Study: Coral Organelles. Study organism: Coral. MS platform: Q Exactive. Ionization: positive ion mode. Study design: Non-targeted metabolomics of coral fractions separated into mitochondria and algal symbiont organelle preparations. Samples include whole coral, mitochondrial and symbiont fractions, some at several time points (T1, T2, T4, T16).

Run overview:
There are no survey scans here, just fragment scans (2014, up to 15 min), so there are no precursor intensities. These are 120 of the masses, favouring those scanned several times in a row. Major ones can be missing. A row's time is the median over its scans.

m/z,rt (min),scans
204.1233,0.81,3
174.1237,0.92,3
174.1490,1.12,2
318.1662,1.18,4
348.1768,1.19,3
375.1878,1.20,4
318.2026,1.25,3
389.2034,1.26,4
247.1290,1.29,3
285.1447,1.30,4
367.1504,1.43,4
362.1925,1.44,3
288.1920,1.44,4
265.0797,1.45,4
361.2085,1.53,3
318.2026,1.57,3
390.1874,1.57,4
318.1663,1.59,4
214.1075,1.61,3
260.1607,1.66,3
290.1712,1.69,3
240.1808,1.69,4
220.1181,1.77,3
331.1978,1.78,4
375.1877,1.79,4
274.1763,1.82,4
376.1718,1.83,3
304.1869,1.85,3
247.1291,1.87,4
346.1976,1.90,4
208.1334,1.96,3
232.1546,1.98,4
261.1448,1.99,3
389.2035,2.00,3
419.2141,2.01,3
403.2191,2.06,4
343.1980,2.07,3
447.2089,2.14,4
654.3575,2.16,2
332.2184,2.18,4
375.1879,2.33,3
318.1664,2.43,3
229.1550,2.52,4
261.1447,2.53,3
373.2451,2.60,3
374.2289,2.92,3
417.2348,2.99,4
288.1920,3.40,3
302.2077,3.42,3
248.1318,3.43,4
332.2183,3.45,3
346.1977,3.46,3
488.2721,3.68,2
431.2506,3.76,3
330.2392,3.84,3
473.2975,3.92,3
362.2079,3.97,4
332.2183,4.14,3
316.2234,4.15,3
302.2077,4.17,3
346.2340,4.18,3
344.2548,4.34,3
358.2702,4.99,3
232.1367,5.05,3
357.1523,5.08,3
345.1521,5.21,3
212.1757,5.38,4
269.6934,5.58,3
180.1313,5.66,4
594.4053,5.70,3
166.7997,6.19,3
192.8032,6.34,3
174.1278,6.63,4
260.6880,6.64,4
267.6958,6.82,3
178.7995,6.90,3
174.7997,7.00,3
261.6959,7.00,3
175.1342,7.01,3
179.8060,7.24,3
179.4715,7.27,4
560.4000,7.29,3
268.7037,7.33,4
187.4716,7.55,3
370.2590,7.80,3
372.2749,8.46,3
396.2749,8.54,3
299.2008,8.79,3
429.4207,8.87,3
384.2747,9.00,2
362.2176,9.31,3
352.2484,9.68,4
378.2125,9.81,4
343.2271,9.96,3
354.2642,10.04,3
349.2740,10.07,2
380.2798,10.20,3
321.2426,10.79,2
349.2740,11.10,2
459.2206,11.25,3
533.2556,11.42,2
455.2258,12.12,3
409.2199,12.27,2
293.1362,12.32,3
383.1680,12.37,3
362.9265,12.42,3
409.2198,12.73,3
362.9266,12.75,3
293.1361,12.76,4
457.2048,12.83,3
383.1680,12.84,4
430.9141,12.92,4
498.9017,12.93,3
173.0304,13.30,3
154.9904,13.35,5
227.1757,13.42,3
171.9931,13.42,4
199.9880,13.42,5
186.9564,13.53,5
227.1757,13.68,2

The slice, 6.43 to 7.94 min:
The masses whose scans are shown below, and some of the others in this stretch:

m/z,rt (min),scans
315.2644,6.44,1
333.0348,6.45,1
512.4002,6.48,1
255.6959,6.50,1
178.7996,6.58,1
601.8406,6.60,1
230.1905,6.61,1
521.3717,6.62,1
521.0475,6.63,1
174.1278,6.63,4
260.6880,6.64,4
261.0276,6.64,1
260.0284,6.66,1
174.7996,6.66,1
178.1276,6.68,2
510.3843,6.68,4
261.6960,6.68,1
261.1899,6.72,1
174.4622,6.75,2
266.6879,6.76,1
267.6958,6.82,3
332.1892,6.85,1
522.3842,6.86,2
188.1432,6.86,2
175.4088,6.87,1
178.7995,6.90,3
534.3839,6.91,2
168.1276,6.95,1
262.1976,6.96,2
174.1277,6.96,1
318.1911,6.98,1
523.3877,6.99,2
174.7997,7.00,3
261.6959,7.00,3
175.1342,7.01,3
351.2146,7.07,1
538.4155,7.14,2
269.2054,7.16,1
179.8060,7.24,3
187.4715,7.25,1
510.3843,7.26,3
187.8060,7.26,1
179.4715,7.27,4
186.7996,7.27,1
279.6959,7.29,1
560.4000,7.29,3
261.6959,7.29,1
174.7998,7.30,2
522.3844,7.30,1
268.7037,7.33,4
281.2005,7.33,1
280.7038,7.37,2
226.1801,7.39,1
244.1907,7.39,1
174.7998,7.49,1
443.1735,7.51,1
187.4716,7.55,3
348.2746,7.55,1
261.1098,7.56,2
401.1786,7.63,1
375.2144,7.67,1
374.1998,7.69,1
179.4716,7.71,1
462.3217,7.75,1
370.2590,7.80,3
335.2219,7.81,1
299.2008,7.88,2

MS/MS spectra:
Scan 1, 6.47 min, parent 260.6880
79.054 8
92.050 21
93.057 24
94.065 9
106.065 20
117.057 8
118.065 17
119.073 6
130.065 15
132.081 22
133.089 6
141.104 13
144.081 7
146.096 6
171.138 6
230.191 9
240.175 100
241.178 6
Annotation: No confident formula. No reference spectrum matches.

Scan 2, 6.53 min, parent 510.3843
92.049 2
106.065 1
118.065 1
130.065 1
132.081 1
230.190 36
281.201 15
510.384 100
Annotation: Candidate ion formulas, none certain: C35H48N3+, score 0.47. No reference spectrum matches.

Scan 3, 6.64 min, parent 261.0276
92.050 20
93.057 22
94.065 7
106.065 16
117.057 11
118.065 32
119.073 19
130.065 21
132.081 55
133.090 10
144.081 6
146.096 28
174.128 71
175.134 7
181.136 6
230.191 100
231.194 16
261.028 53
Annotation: Small ions: 106.065 C7H8N+, 94.065 C6H8N+, 92.050 C6H6N+. No confident formula. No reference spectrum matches.

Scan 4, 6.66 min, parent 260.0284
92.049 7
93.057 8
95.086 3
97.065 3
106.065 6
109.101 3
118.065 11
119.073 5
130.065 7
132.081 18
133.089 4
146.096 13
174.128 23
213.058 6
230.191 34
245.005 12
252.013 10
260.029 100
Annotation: No confident formula. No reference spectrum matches.

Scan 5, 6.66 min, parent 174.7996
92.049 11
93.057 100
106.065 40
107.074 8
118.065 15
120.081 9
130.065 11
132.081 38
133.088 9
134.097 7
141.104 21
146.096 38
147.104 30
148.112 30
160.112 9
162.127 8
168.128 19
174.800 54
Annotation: No confident formula. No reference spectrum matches.

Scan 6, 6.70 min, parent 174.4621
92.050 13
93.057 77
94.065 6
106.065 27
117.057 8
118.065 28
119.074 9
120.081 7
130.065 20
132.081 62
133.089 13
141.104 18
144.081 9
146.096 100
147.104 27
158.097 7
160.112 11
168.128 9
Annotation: No confident formula. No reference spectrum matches.

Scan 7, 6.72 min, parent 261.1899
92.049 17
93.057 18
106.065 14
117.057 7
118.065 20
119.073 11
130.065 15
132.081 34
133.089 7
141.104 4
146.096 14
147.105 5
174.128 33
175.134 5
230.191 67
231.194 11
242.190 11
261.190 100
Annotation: No confident formula. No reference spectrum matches.

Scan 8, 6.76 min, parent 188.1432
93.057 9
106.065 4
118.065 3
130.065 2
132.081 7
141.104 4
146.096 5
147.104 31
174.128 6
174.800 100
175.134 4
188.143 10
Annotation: Ion formula probably C13H18N+. Much of the strong signal is not assigned to this ion.

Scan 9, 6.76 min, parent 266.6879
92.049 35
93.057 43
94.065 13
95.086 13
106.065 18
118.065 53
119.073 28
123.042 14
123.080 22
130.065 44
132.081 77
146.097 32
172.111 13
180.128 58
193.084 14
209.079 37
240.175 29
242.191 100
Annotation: No confident formula. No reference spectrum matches.

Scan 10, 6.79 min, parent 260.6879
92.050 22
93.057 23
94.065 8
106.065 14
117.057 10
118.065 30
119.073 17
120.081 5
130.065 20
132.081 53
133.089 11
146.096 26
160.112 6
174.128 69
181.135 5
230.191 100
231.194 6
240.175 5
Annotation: No confident formula. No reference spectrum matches.

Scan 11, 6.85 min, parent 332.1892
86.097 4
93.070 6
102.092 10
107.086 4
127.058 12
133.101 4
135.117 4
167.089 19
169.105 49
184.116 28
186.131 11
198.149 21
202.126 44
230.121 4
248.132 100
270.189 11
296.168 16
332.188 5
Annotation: C16H30NO4S+; most likely C16H29NO4S as [M+H]+. No structure assigned.
Peaks:
- m/z 332.188 precursor
- m/z 296.168 C16H26NO2S+ loss of 2 H2O
- m/z 270.189 C15H28NOS+ loss of CH2O3
- m/z 248.132 C11H22NO3S+ loss of C5H8O
- m/z 202.126 C10H20NOS+
- m/z 198.149 C11H20NO2+
- m/z 186.131 C10H20NS+
- m/z 184.116 C10H18NS+
- m/z 169.105 C10H17S+
- m/z 167.089 C10H15S+
- m/z 135.117 C10H15+
- m/z 127.058 C7H11S+
- m/z 102.092 C5H12NO+
- m/z 93.070 C7H9+

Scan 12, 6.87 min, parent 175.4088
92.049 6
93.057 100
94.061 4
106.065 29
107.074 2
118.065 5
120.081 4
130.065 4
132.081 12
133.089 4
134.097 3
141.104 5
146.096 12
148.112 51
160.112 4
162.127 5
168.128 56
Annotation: No confident formula. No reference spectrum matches.

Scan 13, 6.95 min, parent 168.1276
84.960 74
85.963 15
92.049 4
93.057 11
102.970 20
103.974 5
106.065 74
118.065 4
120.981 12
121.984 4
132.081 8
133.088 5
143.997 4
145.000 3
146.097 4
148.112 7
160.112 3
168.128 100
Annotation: No confident formula. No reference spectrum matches.

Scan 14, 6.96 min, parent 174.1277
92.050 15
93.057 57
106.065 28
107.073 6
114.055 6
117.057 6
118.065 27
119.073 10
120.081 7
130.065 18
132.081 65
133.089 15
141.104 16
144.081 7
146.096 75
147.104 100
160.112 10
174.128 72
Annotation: The ion is C12H16N+.
Peaks:
- m/z 174.128 precursor
- m/z 160.112 C11H14N+ loss of CH2
- m/z 147.104 C10H13N+•
- m/z 146.096 C10H12N+ loss of C2H4
- m/z 144.081 C10H10N+ loss of C2H6
- m/z 133.089 C9H11N+•
- m/z 132.081 C9H10N+ loss of C3H6
- m/z 130.065 C9H8N+ loss of C3H8
- m/z 120.081 C8H10N+ loss of C4H6
- m/z 119.073 C8H9N+•
- m/z 118.065 C8H8N+ loss of C4H8
- m/z 106.065 C7H8N+ loss of C5H8
- m/z 93.057 C6H7N+•
- m/z 92.050 C6H6N+ loss of C6H10

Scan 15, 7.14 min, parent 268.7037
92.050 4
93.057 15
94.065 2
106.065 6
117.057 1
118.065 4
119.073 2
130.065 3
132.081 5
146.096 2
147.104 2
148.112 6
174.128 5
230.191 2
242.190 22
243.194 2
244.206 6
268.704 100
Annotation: No confident formula. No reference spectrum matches.

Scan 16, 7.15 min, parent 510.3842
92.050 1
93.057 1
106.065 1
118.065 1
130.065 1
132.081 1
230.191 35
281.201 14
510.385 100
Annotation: Candidate ion formulas, none certain: C35H48N3+, score 0.29. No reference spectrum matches.

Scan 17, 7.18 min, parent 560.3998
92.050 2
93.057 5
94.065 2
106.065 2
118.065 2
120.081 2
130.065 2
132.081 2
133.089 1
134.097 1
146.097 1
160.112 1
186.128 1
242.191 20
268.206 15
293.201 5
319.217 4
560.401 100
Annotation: Ion formula probably C37H51N3Na+. Class: Pyridines and derivatives. This ion alone may not settle the call.
Peaks:
- m/z 560.401 precursor
- m/z 319.217 C22H27N2+
- m/z 293.201 C20H25N2+
- m/z 268.206 C19H26N+
- m/z 242.191 C17H24N+
- m/z 186.128 C13H16N+
- m/z 160.112 C11H14N+
- m/z 146.097 C10H12N+
- m/z 134.097 C9H12N+
- m/z 132.081 C9H10N+
- m/z 130.065 C9H8N+
- m/z 120.081 C8H10N+
- m/z 118.065 C8H8N+
- m/z 106.065 C7H8N+
- m/z 94.065 C6H8N+
- m/z 93.057 C6H7N+•
- m/z 92.050 C6H6N+

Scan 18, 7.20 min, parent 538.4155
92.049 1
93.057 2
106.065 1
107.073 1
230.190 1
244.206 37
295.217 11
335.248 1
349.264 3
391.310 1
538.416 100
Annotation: Ion formula probably C37H52N3+.
Peaks:
- m/z 538.416 precursor
- m/z 349.264 C24H33N2+
- m/z 295.217 C20H27N2+
- m/z 244.206 C17H26N+

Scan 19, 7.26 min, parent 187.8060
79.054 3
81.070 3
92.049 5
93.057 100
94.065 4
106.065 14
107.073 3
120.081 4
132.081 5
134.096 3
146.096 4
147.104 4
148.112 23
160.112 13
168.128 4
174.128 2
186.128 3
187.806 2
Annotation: No confident formula. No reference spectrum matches.

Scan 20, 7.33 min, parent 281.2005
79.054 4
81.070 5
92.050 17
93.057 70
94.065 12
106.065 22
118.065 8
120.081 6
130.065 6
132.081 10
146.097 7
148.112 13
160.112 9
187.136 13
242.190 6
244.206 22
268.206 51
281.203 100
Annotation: Small ions: 160.112 C11H14N+, 148.112 C10H14N+, 146.097 C10H12N+, 132.081 C9H10N+, 130.065 C9H8N+, 120.081 C8H10N+, 118.065 C8H8N+, 106.065 C7H8N+, 94.065 C6H8N+, 92.050 C6H6N+, 81.070 C6H9+, 79.054 C6H7+. No confident formula. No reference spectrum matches.

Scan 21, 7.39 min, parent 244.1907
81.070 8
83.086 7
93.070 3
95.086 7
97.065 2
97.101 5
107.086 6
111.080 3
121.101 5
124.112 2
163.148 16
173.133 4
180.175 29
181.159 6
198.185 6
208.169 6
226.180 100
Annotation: C13H26NO3+; most likely C13H25NO3 as [M+H]+. No structure assigned.
Candidates for C13H25NO3 [M+H]+, with the chance of each:
- 13-amino-13-oxotridecanoic acid, NC(=O)CCCCCCCCCCCC(=O)O (in silico), p=21%
- none of these, p=79%
Peaks:
- m/z 226.180 C13H24NO2+ loss of H2O
- m/z 208.169 C13H22NO+ loss of 2 H2O
- m/z 198.185 C12H24NO+ loss of CH2O2
- m/z 181.159 C12H21O+ loss of CH5NO2
- m/z 180.175 C12H22N+ loss of CH2O2 + H2O
- m/z 173.133 C13H17+
- m/z 163.148 C12H19+
- m/z 121.101 C9H13+
- m/z 107.086 C8H11+
- m/z 97.101 C7H13+
- m/z 95.086 C7H11+
- m/z 83.086 C6H11+
- m/z 81.070 C6H9+

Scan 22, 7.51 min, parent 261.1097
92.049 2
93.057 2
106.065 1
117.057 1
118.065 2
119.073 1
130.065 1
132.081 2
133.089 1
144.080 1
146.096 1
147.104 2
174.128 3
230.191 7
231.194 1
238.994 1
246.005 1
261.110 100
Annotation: The ion is C13H18NaO4+. This ion alone may not settle the call.

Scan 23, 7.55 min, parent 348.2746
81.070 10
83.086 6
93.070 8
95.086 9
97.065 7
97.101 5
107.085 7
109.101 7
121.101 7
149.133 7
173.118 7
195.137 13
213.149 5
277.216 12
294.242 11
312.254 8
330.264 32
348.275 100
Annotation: C18H38NO5+; most likely C18H37NO5 as [M+H]+. No structure assigned.
Peaks:
- m/z 348.275 precursor
- m/z 330.264 C18H36NO4+ loss of H2O
- m/z 312.254 C18H34NO3+ loss of 2 H2O
- m/z 294.242 C18H32NO2+ loss of 3 H2O
- m/z 277.216 C18H29O2+
- m/z 173.118 C9H17O3+
- m/z 149.133 C11H17+
- m/z 121.101 C9H13+
- m/z 109.101 C8H13+
- m/z 107.085 C8H11+
- m/z 97.101 C7H13+
- m/z 97.065 C6H9O+
- m/z 95.086 C7H11+
- m/z 93.070 C7H9+
- m/z 83.086 C6H11+
- m/z 81.070 C6H9+

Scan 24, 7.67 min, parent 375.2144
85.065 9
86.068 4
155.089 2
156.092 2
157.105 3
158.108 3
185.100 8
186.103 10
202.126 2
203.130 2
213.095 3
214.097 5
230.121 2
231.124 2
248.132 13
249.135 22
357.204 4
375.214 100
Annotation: The ion is C20H32NaO5+. This ion alone may not settle the call.

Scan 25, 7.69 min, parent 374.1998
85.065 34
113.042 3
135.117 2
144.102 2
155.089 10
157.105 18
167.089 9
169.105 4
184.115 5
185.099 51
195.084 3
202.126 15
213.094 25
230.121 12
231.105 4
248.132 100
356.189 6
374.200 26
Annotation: C18H32NO5S+; most likely C18H31NO5S as [M+H]+. No structure assigned.
Peaks:
- m/z 374.200 precursor
- m/z 356.189 C18H30NO4S+ loss of H2O
- m/z 248.132 C11H22NO3S+
- m/z 231.105 C11H19O3S+
- m/z 230.121 C11H20NO2S+
- m/z 213.094 C11H17O2S+
- m/z 202.126 C10H20NOS+
- m/z 185.099 C10H17OS+
- m/z 184.115 C10H18NS+
- m/z 167.089 C10H15S+
- m/z 157.105 C9H17S+
- m/z 155.089 C9H15S+
- m/z 85.065 C5H9O+

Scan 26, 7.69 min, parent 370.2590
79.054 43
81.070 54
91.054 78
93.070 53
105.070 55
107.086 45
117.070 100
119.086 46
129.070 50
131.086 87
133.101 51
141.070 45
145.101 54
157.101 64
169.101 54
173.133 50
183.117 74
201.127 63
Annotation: The ion is C20H36NO5+.
Peaks:
- m/z 201.127 C14H17O+
- m/z 183.117 C14H15+
- m/z 173.133 C13H17+
- m/z 169.101 C13H13+
- m/z 157.101 C12H13+
- m/z 145.101 C11H13+
- m/z 141.070 C11H9+
- m/z 133.101 C10H13+
- m/z 131.086 C10H11+
- m/z 129.070 C10H9+
- m/z 119.086 C9H11+
- m/z 117.070 C9H9+
- m/z 107.086 C8H11+
- m/z 105.070 C8H9+
- m/z 93.070 C7H9+
- m/z 91.054 C7H7+
- m/z 81.070 C6H9+
- m/z 79.054 C6H7+

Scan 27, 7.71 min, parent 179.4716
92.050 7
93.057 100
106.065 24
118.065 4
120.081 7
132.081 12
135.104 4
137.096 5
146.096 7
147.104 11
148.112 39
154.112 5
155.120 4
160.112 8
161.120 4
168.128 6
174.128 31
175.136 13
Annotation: No confident formula. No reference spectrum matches.

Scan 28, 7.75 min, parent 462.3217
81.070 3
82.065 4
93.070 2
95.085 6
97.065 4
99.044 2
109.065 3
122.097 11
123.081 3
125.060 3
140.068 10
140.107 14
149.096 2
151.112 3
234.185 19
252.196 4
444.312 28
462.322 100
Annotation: The ion is C27H44NO5+.
Peaks:
- m/z 462.322 precursor
- m/z 444.312 C27H42NO4+ loss of H2O
- m/z 252.196 C15H26NO2+
- m/z 234.185 C15H24NO+
- m/z 151.112 C10H15O+
- m/z 149.096 C10H13O+
- m/z 140.107 C8H14NO+
- m/z 125.060 C7H9O2+
- m/z 123.081 C8H11O+
- m/z 122.097 C8H12N+
- m/z 109.065 C7H9O+
- m/z 99.044 C5H7O2+
- m/z 97.065 C6H9O+
- m/z 95.085 C7H11+
- m/z 93.070 C7H9+
- m/z 82.065 C5H8N+
- m/z 81.070 C6H9+

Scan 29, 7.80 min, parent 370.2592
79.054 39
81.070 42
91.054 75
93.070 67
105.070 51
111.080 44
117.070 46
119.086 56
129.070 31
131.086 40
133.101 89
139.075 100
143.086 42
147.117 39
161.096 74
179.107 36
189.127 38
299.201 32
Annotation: Level 3: related to the [M+NH4]+ ion of 7-hydroxy-1,4a-dimethyl-9-oxo-7-propan-2-yl-2,3,4,4b,5,6,10,10a-octahydrophenanthrene-1-carboxylic acid, CC(C)C1(O)C=C2C(=O)CC3C(C)(C(=O)O)CCCC3(C)C2CC1, with +H2O (+18.0106 Da). 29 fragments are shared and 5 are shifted. Ion formula C20H36NO5+. The formula is firmer than the structure.
Peaks:
- m/z 189.127 C13H17O+
- m/z 161.096 C11H13O+
- m/z 147.117 C11H15+
- m/z 143.086 C11H11+
- m/z 139.075 C8H11O2+
- m/z 133.101 C10H13+
- m/z 131.086 C10H11+
- m/z 129.070 C10H9+
- m/z 119.086 C9H11+
- m/z 117.070 C9H9+
- m/z 111.080 C7H11O+
- m/z 105.070 C8H9+
- m/z 93.070 C7H9+
- m/z 91.054 C7H7+
- m/z 81.070 C6H9+
- m/z 79.054 C6H7+

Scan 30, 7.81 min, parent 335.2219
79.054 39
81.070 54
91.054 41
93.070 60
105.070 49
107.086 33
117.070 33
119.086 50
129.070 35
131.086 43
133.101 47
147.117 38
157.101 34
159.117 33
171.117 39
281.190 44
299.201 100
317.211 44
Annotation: The ion is C20H31O4+.
Peaks:
- m/z 317.211 C20H29O3+ loss of H2O
- m/z 299.201 C20H27O2+ loss of 2 H2O
- m/z 281.190 C20H25O+ loss of 3 H2O
- m/z 171.117 C13H15+
- m/z 159.117 C12H15+
- m/z 157.101 C12H13+
- m/z 147.117 C11H15+
- m/z 133.101 C10H13+
- m/z 131.086 C10H11+
- m/z 129.070 C10H9+
- m/z 119.086 C9H11+
- m/z 117.070 C9H9+
- m/z 107.086 C8H11+
- m/z 105.070 C8H9+
- m/z 93.070 C7H9+
- m/z 91.054 C7H7+
- m/z 81.070 C6H9+
- m/z 79.054 C6H7+

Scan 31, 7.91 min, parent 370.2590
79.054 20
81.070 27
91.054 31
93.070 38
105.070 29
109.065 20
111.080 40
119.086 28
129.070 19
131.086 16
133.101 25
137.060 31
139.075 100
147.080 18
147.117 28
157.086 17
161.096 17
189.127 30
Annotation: The ion is C20H36NO5+.
Peaks:
- m/z 189.127 C13H17O+
- m/z 161.096 C11H13O+
- m/z 157.086 C8H13O3+
- m/z 147.117 C11H15+
- m/z 147.080 C10H11O+
- m/z 139.075 C8H11O2+
- m/z 137.060 C8H9O2+
- m/z 133.101 C10H13+
- m/z 131.086 C10H11+
- m/z 129.070 C10H9+
- m/z 119.086 C9H11+
- m/z 111.080 C7H11O+
- m/z 109.065 C7H9O+
- m/z 105.070 C8H9+
- m/z 93.070 C7H9+
- m/z 91.054 C7H7+
- m/z 81.070 C6H9+
- m/z 79.054 C6H7+

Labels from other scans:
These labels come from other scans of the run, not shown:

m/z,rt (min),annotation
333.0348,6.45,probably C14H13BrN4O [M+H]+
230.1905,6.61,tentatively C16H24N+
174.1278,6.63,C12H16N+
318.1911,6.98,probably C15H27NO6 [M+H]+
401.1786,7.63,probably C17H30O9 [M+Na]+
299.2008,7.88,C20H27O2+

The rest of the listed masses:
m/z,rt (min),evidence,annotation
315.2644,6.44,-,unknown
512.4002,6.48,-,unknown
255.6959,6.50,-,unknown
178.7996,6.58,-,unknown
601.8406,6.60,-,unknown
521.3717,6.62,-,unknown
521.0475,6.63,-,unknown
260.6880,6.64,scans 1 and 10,unknown
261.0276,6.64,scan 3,unknown
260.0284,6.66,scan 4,unknown
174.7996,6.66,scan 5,unknown
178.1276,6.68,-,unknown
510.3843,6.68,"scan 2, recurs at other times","unknown (perhaps background, or a peak's tail)"
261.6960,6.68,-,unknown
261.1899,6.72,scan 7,unknown
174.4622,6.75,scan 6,unknown
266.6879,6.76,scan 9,unknown
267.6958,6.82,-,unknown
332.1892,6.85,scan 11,probably C16H29NO4S [M+H]+
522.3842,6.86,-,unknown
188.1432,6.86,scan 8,tentatively C13H18N+ (the spectrum may be mixed)
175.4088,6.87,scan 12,unknown
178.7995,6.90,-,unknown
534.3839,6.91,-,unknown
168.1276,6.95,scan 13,unknown
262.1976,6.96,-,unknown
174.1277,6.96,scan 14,C12H16N+
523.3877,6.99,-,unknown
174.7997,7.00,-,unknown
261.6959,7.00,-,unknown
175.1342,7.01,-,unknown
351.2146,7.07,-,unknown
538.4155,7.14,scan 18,tentatively C37H52N3+
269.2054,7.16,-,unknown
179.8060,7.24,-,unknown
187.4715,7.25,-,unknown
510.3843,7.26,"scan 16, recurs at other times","unknown (perhaps background, or a peak's tail)"
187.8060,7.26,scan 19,unknown
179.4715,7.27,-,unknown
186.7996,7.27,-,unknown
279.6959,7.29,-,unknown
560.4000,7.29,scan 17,tentatively C37H51N3Na+
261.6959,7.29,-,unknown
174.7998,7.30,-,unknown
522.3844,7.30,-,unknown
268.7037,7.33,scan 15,unknown
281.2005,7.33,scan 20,unknown
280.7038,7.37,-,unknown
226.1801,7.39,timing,probably [M+H-H2O]+ of the molecule that gives 244.1907 (C13H25NO3)
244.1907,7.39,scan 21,probably C13H25NO3 [M+H]+
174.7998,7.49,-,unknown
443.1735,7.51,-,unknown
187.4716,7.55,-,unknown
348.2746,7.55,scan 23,probably C18H37NO5 [M+H]+
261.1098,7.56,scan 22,probably C13H18NaO4+
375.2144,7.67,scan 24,probably C20H32NaO5+
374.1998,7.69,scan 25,probably C18H31NO5S [M+H]+
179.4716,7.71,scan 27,unknown
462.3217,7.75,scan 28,C27H44NO5+
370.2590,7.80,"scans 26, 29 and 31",C20H36NO5+
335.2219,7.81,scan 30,C20H31O4+

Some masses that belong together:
- At 7.39 min, 2 masses probably come from one molecule, C13H25NO3: 244.1907 [M+H]+ and 226.1801 [M+H-H2O]+.